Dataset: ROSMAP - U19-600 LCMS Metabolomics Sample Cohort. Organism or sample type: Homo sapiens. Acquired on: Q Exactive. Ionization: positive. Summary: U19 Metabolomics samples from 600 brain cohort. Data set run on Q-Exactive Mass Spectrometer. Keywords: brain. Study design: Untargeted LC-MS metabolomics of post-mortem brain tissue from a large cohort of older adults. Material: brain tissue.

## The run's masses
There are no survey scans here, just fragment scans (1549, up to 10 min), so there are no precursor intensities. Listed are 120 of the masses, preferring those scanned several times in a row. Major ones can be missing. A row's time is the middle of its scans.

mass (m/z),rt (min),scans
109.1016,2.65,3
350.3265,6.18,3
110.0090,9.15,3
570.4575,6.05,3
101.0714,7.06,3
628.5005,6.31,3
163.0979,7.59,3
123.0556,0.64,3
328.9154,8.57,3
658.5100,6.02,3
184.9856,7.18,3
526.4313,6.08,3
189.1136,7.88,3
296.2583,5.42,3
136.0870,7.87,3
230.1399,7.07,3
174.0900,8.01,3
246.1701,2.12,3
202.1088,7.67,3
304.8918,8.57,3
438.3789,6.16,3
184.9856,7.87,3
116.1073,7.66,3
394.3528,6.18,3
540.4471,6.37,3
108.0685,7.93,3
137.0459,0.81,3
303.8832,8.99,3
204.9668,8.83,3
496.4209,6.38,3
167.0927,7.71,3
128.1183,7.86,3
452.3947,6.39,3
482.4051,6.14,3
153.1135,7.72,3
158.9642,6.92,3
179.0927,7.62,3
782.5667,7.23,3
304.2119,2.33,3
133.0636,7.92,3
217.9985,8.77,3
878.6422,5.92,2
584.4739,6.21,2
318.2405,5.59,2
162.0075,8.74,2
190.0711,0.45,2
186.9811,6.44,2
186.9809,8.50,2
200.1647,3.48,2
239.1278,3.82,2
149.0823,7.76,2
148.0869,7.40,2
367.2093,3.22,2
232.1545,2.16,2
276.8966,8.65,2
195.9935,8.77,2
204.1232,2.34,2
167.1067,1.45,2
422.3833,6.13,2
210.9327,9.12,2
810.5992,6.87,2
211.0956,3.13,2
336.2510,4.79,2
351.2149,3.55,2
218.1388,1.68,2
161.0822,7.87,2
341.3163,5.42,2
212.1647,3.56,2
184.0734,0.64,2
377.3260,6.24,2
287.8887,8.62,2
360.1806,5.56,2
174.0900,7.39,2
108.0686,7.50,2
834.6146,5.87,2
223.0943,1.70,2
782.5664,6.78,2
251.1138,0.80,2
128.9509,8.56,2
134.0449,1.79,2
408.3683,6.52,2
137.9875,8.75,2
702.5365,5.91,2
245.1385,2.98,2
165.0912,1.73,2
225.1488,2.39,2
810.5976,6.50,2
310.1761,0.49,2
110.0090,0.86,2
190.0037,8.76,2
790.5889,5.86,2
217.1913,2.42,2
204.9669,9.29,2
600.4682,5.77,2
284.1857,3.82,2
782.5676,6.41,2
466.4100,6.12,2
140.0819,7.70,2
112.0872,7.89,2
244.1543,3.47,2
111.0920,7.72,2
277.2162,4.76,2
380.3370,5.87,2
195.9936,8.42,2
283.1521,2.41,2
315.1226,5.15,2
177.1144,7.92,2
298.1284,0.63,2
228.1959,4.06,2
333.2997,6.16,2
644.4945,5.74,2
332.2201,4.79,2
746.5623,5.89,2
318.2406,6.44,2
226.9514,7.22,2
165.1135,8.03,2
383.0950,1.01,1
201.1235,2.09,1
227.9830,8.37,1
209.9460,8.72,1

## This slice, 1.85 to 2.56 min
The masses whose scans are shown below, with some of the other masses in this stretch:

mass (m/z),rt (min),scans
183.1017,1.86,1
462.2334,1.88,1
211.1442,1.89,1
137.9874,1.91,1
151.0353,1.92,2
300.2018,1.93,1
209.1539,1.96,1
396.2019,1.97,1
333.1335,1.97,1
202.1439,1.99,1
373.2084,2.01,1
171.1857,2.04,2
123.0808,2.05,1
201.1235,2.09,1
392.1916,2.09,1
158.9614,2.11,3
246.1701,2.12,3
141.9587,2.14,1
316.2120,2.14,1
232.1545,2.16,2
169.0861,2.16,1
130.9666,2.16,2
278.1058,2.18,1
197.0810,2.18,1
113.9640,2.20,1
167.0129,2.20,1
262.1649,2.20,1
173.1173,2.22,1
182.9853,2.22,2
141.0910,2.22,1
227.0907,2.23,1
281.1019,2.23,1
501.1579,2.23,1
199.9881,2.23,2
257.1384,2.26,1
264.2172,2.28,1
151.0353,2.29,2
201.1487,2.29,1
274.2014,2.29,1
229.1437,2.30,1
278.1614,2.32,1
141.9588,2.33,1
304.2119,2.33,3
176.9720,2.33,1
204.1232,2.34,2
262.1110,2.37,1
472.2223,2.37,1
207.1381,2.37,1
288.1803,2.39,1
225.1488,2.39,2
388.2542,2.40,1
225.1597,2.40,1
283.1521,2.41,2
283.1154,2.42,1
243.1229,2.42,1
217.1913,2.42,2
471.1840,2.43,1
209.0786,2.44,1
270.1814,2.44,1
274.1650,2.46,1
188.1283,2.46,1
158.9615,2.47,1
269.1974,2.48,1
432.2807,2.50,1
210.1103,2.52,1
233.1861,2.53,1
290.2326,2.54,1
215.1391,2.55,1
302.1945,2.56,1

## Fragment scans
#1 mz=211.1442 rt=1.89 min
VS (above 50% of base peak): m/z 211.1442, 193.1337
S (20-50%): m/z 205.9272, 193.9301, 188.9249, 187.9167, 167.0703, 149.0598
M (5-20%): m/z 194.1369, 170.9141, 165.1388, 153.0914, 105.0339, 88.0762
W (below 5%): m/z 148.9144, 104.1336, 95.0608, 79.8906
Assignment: Best ion formula, uncertain: C11H19N2O2+. Some main peaks are unassigned, so the spectrum may be mixed.

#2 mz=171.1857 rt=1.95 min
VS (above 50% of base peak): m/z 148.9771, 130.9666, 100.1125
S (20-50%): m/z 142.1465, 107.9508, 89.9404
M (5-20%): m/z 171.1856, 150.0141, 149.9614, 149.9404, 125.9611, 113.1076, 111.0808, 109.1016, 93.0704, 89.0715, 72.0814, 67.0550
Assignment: Composition C10H23N2+; not identified further. A better scan would help confirm this. Some main peaks are unassigned, so the spectrum may be mixed.

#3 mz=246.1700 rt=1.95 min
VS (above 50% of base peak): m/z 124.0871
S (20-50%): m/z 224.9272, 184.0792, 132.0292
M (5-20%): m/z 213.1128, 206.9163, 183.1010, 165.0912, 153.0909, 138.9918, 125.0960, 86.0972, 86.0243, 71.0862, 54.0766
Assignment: Composition C12H24NO4+; not identified further. A better scan would help confirm this.

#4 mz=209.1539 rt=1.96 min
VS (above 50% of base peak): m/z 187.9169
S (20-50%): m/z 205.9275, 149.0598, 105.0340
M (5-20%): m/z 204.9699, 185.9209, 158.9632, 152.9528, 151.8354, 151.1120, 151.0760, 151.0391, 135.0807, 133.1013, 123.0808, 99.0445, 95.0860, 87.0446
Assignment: Ion C13H21O2+, likely [M+H]+ of C13H20O2; structure open. Some main peaks are unassigned, so the spectrum may be mixed.

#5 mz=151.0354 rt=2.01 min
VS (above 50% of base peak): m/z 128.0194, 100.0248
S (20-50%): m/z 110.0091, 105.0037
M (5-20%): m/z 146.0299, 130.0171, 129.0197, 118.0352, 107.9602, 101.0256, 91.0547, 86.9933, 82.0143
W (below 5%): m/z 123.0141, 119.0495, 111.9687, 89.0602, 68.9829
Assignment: Probably not a sample metabolite as such: magnesium adduct ion, MgC5H7N2O2+. (p = 0.79)

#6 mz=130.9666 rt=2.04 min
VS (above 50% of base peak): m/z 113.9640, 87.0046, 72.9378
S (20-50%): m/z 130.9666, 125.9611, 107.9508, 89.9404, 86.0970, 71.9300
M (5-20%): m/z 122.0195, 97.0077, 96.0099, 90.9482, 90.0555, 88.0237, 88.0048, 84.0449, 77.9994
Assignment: Probably not a sample metabolite as such: iron adduct ion, FeC2H5NO2+. (p = 0.97)

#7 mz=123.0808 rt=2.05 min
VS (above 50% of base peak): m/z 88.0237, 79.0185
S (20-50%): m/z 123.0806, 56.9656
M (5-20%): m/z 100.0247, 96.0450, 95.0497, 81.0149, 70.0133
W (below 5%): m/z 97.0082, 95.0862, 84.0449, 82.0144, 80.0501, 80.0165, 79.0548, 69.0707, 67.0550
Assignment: Ion C8H11O+, likely [M+H]+ of C8H10O; structure open.

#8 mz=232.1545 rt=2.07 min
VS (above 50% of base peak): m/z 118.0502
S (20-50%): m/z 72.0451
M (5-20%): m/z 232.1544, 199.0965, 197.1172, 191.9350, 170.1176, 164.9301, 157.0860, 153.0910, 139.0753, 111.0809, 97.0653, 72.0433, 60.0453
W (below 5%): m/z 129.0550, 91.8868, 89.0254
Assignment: Best ion formula, uncertain: C11H22NO4+. (p = 0.73).
Peaks: 232.1544 = C11H22NO4+ precursor; 197.1172 = C11H17O3+; 170.1176 = C9H16NO2+; 157.0860 = C8H13O3+; 153.0910 = C9H13O2+; 139.0753 = C8H11O2+; 129.0550 = C6H9O3+; 118.0502 = C4H8NO3+; 111.0809 = C7H11O+; 97.0653 = C6H9O+; 72.0451 = C3H6NO+; 60.0453 = C2H6NO+

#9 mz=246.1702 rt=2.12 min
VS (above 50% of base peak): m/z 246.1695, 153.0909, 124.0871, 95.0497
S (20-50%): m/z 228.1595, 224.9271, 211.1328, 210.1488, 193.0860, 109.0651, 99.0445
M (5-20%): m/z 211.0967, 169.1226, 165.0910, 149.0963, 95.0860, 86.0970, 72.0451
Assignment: Composition C12H24NO4+; not identified further. (p = 1.00).
Peaks: 246.1695 = C12H24NO4+ precursor; 228.1595 = C12H22NO3+; 211.1328 = C12H19O3+; 210.1488 = C12H20NO2+; 169.1226 = C10H17O2+; 165.0910 = C10H13O2+; 153.0909 = C9H13O2+; 149.0963 = C10H13O+; 109.0651 = C7H9O+; 99.0445 = C5H7O2+; 95.0860 = C7H11+; 95.0497 = C6H7O+

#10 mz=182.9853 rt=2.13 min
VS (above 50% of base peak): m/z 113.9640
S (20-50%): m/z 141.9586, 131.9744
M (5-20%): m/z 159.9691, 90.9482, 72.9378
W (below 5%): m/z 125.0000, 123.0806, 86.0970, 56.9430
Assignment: Reads as inorganic or metal-containing ion. (p = 0.80)

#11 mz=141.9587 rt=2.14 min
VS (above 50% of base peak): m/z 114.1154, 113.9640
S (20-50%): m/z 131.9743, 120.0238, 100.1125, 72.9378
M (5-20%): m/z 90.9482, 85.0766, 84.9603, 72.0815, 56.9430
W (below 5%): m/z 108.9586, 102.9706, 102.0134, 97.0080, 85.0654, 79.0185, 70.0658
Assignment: Reads as inorganic or metal-containing ion. (p = 0.80)

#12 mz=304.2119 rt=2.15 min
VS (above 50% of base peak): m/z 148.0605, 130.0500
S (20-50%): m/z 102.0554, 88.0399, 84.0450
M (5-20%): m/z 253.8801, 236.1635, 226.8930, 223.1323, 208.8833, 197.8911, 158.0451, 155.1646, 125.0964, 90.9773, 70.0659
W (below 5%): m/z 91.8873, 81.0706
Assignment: Best ion formula, uncertain: C15H30NO5+. (p = 0.78).
Peaks: 158.0451 = C6H8NO4+; 148.0605 = C5H10NO4+; 130.0500 = C5H8NO3+; 125.0964 = C8H13O+; 102.0554 = C4H8NO2+; 88.0399 = C3H6NO2+; 84.0450 = C4H6NO+; 81.0706 = C6H9+; 70.0659 = C4H8N+

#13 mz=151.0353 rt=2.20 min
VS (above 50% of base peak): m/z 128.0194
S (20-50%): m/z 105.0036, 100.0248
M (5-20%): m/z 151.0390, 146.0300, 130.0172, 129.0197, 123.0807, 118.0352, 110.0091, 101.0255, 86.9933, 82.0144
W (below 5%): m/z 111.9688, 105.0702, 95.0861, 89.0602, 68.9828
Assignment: Probably not a sample metabolite as such: magnesium adduct ion, MgC5H7N2O2+. (p = 0.79)

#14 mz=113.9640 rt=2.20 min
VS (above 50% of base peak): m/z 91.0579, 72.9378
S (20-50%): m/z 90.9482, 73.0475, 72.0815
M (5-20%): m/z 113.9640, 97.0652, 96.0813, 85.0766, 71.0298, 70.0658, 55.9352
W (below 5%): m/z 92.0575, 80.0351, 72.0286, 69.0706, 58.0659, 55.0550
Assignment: Probably not a sample metabolite as such: iron adduct ion, FeC2H4NO+. (p = 0.97)

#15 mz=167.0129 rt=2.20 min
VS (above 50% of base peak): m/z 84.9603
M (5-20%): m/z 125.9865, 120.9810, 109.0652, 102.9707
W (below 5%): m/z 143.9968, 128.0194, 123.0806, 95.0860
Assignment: Reads as inorganic or metal-containing ion. (p = 0.80)

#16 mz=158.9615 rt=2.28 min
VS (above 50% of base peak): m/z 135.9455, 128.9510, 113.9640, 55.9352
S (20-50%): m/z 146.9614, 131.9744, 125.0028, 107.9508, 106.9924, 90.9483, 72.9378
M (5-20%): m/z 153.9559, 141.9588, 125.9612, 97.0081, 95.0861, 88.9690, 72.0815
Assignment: Reads as salt cluster ion. (p = 0.80)

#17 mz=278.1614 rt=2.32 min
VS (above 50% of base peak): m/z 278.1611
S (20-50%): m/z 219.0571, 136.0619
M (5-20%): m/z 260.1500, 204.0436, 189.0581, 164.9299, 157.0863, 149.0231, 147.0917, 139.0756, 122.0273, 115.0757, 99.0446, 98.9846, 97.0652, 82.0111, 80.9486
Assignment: By mass alone: 157.0863 C8H13O3+, 147.0917 C9H11N2+, 136.0619 C5H6N5+, 115.0757 C6H11O2+, 99.0446 C5H7O2+, 97.0652 C6H9O+.

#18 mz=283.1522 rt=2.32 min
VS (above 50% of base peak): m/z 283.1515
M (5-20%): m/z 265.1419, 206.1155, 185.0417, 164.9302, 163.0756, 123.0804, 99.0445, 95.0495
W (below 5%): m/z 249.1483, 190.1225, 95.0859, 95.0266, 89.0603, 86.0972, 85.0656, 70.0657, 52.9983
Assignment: Precursor loses H2O to 265.1419. By mass alone: 123.0804 C8H11O+, 99.0445 C5H7O2+, 95.0859 C7H11+, 89.0603 C4H9O2+, 70.0657 C4H8N+.

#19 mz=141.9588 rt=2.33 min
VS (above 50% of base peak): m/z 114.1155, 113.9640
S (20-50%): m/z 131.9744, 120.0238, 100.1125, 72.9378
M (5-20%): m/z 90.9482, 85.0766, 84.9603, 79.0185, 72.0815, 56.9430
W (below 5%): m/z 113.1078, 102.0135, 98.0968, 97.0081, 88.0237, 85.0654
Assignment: Reads as inorganic or metal-containing ion. (p = 0.80)

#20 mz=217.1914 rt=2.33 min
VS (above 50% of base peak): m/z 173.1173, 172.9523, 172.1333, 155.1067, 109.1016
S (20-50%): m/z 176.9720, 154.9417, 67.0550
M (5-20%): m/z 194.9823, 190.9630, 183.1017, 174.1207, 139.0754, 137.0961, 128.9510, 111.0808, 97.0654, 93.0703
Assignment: Best ion formula, uncertain: C11H25N2O2+. Some main peaks are unassigned, so the spectrum may be mixed.

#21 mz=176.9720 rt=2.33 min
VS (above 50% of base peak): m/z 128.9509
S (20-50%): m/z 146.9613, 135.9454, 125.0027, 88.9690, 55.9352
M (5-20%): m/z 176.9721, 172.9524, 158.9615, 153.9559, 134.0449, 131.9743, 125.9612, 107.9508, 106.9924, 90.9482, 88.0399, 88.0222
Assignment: Reads as inorganic or metal-containing ion. (p = 0.80)

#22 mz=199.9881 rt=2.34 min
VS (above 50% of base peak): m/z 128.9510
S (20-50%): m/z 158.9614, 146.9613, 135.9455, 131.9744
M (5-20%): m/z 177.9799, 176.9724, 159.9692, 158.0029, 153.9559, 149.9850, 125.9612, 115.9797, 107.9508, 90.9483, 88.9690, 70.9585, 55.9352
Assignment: Reads as inorganic or metal-containing ion. (p = 0.80)

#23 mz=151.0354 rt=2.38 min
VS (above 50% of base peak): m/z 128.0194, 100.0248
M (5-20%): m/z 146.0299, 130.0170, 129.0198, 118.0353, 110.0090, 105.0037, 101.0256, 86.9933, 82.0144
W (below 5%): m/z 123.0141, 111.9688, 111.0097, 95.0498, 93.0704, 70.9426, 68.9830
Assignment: Probably not a sample metabolite as such: magnesium adduct ion, MgC5H7N2O2+. (p = 0.79)

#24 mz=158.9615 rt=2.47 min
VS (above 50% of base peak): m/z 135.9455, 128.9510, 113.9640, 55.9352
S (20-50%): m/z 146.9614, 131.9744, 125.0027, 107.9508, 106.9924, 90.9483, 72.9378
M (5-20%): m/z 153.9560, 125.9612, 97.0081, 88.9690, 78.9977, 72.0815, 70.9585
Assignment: Reads as salt cluster ion. (p = 0.80)

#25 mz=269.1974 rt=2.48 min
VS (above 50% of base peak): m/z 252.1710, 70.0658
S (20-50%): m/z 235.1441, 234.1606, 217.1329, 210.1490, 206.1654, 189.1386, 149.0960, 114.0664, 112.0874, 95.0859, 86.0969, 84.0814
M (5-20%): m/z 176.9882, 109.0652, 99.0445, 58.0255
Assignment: Best ion formula, uncertain: C13H25N4O2+. (p = 0.54).
Peaks: 252.1710 = C13H22N3O2+; 234.1606 = C13H20N3O+; 210.1490 = C12H20NO2+; 206.1654 = C12H20N3+; 189.1386 = C12H17N2+; 149.0960 = C10H13O+; 114.0664 = C4H8N3O+; 112.0874 = C5H10N3+; 109.0652 = C7H9O+; 99.0445 = C5H7O2+; 95.0859 = C7H11+; 86.0969 = C5H12N+; 84.0814 = C5H10N+; 70.0658 = C4H8N+

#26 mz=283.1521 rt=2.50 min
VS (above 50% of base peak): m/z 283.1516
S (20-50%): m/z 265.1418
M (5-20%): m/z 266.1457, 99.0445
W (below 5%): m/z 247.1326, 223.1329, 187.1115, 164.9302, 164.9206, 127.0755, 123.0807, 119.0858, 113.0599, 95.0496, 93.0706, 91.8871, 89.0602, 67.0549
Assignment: Ion C13H24NaO5+, likely [M+Na]+ of C13H24O5; structure open. A better scan would help confirm this. (p = 0.78).
Peaks: 283.1516 = C13H24NaO5+ precursor; 265.1418 = C13H22NaO4+; 223.1329 = C13H19O3+; 187.1115 = C13H15O+; 127.0755 = C7H11O2+; 123.0807 = C8H11O+; 119.0858 = C9H11+; 113.0599 = C6H9O2+; 99.0445 = C5H7O2+; 95.0496 = C6H7O+; 93.0706 = C7H9+; 89.0602 = C4H9O2+; 67.0549 = C5H7+

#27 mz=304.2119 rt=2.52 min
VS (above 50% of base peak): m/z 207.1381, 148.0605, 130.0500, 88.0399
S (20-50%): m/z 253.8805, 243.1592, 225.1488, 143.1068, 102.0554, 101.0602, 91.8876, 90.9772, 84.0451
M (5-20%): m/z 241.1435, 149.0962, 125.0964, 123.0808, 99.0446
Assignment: Best ion formula, uncertain: C15H30NO5+. (p = 0.52).
Peaks: 243.1592 = C13H23O4+; 241.1435 = C13H21O4+; 225.1488 = C13H21O3+; 207.1381 = C13H19O2+; 149.0962 = C10H13O+; 148.0605 = C5H10NO4+; 143.1068 = C8H15O2+; 130.0500 = C5H8NO3+; 125.0964 = C8H13O+; 123.0808 = C8H11O+; 102.0554 = C4H8NO2+; 101.0602 = C5H9O2+; 99.0446 = C5H7O2+; 88.0399 = C3H6NO2+; 84.0451 = C4H6NO+

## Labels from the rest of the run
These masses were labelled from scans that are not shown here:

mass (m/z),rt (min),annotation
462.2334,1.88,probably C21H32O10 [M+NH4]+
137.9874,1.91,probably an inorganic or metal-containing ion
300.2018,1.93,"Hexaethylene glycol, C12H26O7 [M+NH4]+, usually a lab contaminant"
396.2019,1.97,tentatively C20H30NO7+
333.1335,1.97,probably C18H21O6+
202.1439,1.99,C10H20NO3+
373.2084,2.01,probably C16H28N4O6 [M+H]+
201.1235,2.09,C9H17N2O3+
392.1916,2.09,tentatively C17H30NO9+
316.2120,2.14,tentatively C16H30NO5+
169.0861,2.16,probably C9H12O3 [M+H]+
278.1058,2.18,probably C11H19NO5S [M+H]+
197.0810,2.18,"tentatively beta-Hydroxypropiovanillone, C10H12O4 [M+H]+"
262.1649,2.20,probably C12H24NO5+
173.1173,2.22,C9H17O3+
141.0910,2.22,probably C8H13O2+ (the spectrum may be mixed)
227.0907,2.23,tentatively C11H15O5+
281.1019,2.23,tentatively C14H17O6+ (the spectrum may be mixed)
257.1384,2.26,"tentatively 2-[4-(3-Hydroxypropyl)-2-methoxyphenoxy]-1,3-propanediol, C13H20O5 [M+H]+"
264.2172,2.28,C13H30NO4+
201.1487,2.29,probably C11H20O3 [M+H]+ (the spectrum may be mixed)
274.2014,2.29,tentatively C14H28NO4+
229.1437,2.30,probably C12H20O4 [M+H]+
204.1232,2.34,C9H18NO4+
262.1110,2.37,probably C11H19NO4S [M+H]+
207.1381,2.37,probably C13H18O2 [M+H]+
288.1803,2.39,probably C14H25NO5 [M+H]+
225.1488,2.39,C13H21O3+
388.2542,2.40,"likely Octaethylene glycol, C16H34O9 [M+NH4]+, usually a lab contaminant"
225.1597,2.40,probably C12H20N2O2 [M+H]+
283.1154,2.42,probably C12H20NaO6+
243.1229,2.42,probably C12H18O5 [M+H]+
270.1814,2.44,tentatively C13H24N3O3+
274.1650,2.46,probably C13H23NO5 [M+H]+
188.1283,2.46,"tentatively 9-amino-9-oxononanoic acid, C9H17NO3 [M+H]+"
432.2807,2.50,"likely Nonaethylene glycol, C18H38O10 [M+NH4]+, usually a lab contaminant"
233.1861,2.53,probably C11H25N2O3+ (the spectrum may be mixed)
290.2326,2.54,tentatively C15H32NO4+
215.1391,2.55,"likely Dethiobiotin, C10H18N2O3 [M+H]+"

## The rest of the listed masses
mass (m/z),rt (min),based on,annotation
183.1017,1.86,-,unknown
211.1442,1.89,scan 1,tentatively C11H19N2O2+ (the spectrum may be mixed)
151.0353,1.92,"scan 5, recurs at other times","probably a magnesium adduct ion (perhaps background, or a peak's tail)"
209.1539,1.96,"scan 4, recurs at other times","probably C13H20O2 [M+H]+ (the spectrum may be mixed) (perhaps background, or a peak's tail)"
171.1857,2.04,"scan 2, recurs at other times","probably C10H23N2+ (the spectrum may be mixed) (perhaps background, or a peak's tail)"
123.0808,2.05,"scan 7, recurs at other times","probably C8H10O [M+H]+ (perhaps background, or a peak's tail)"
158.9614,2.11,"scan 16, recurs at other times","probably a salt cluster ion (perhaps background, or a peak's tail)"
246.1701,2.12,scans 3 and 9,probably C12H24NO4+
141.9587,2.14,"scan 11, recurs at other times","probably an inorganic or metal-containing ion (perhaps background, or a peak's tail)"
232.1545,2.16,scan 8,tentatively C11H22NO4+
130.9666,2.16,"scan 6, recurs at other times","probably an iron adduct ion (perhaps background, or a peak's tail)"
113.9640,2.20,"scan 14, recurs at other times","probably an iron adduct ion (perhaps background, or a peak's tail)"
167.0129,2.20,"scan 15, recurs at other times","probably an inorganic or metal-containing ion (perhaps background, or a peak's tail)"
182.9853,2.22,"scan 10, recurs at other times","probably an inorganic or metal-containing ion (perhaps background, or a peak's tail)"
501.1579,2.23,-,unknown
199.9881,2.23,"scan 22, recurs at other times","probably an inorganic or metal-containing ion (perhaps background, or a peak's tail)"
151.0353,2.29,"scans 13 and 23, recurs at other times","probably a magnesium adduct ion (perhaps background, or a peak's tail)"
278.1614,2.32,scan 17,unknown
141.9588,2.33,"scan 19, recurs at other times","probably an inorganic or metal-containing ion (perhaps background, or a peak's tail)"
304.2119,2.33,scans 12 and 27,tentatively C15H30NO5+
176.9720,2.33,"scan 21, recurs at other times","probably an inorganic or metal-containing ion (perhaps background, or a peak's tail)"
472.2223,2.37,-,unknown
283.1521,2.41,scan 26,probably C13H24O5 [M+Na]+
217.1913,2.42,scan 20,tentatively C11H25N2O2+ (the spectrum may be mixed)
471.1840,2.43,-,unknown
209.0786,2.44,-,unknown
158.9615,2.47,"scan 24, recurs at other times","probably a salt cluster ion (perhaps background, or a peak's tail)"
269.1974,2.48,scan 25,tentatively C13H25N4O2+
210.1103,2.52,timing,probably [M+Na]+ of the molecule that gives 188.1283 (tentatively 9-amino-9-oxononanoic acid)
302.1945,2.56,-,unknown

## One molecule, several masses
- At 2.46 min, 2 masses probably come from one molecule, tentatively 9-amino-9-oxononanoic acid (C9H17NO3): 188.1283 [M+H]+ and 210.1103 [M+Na]+.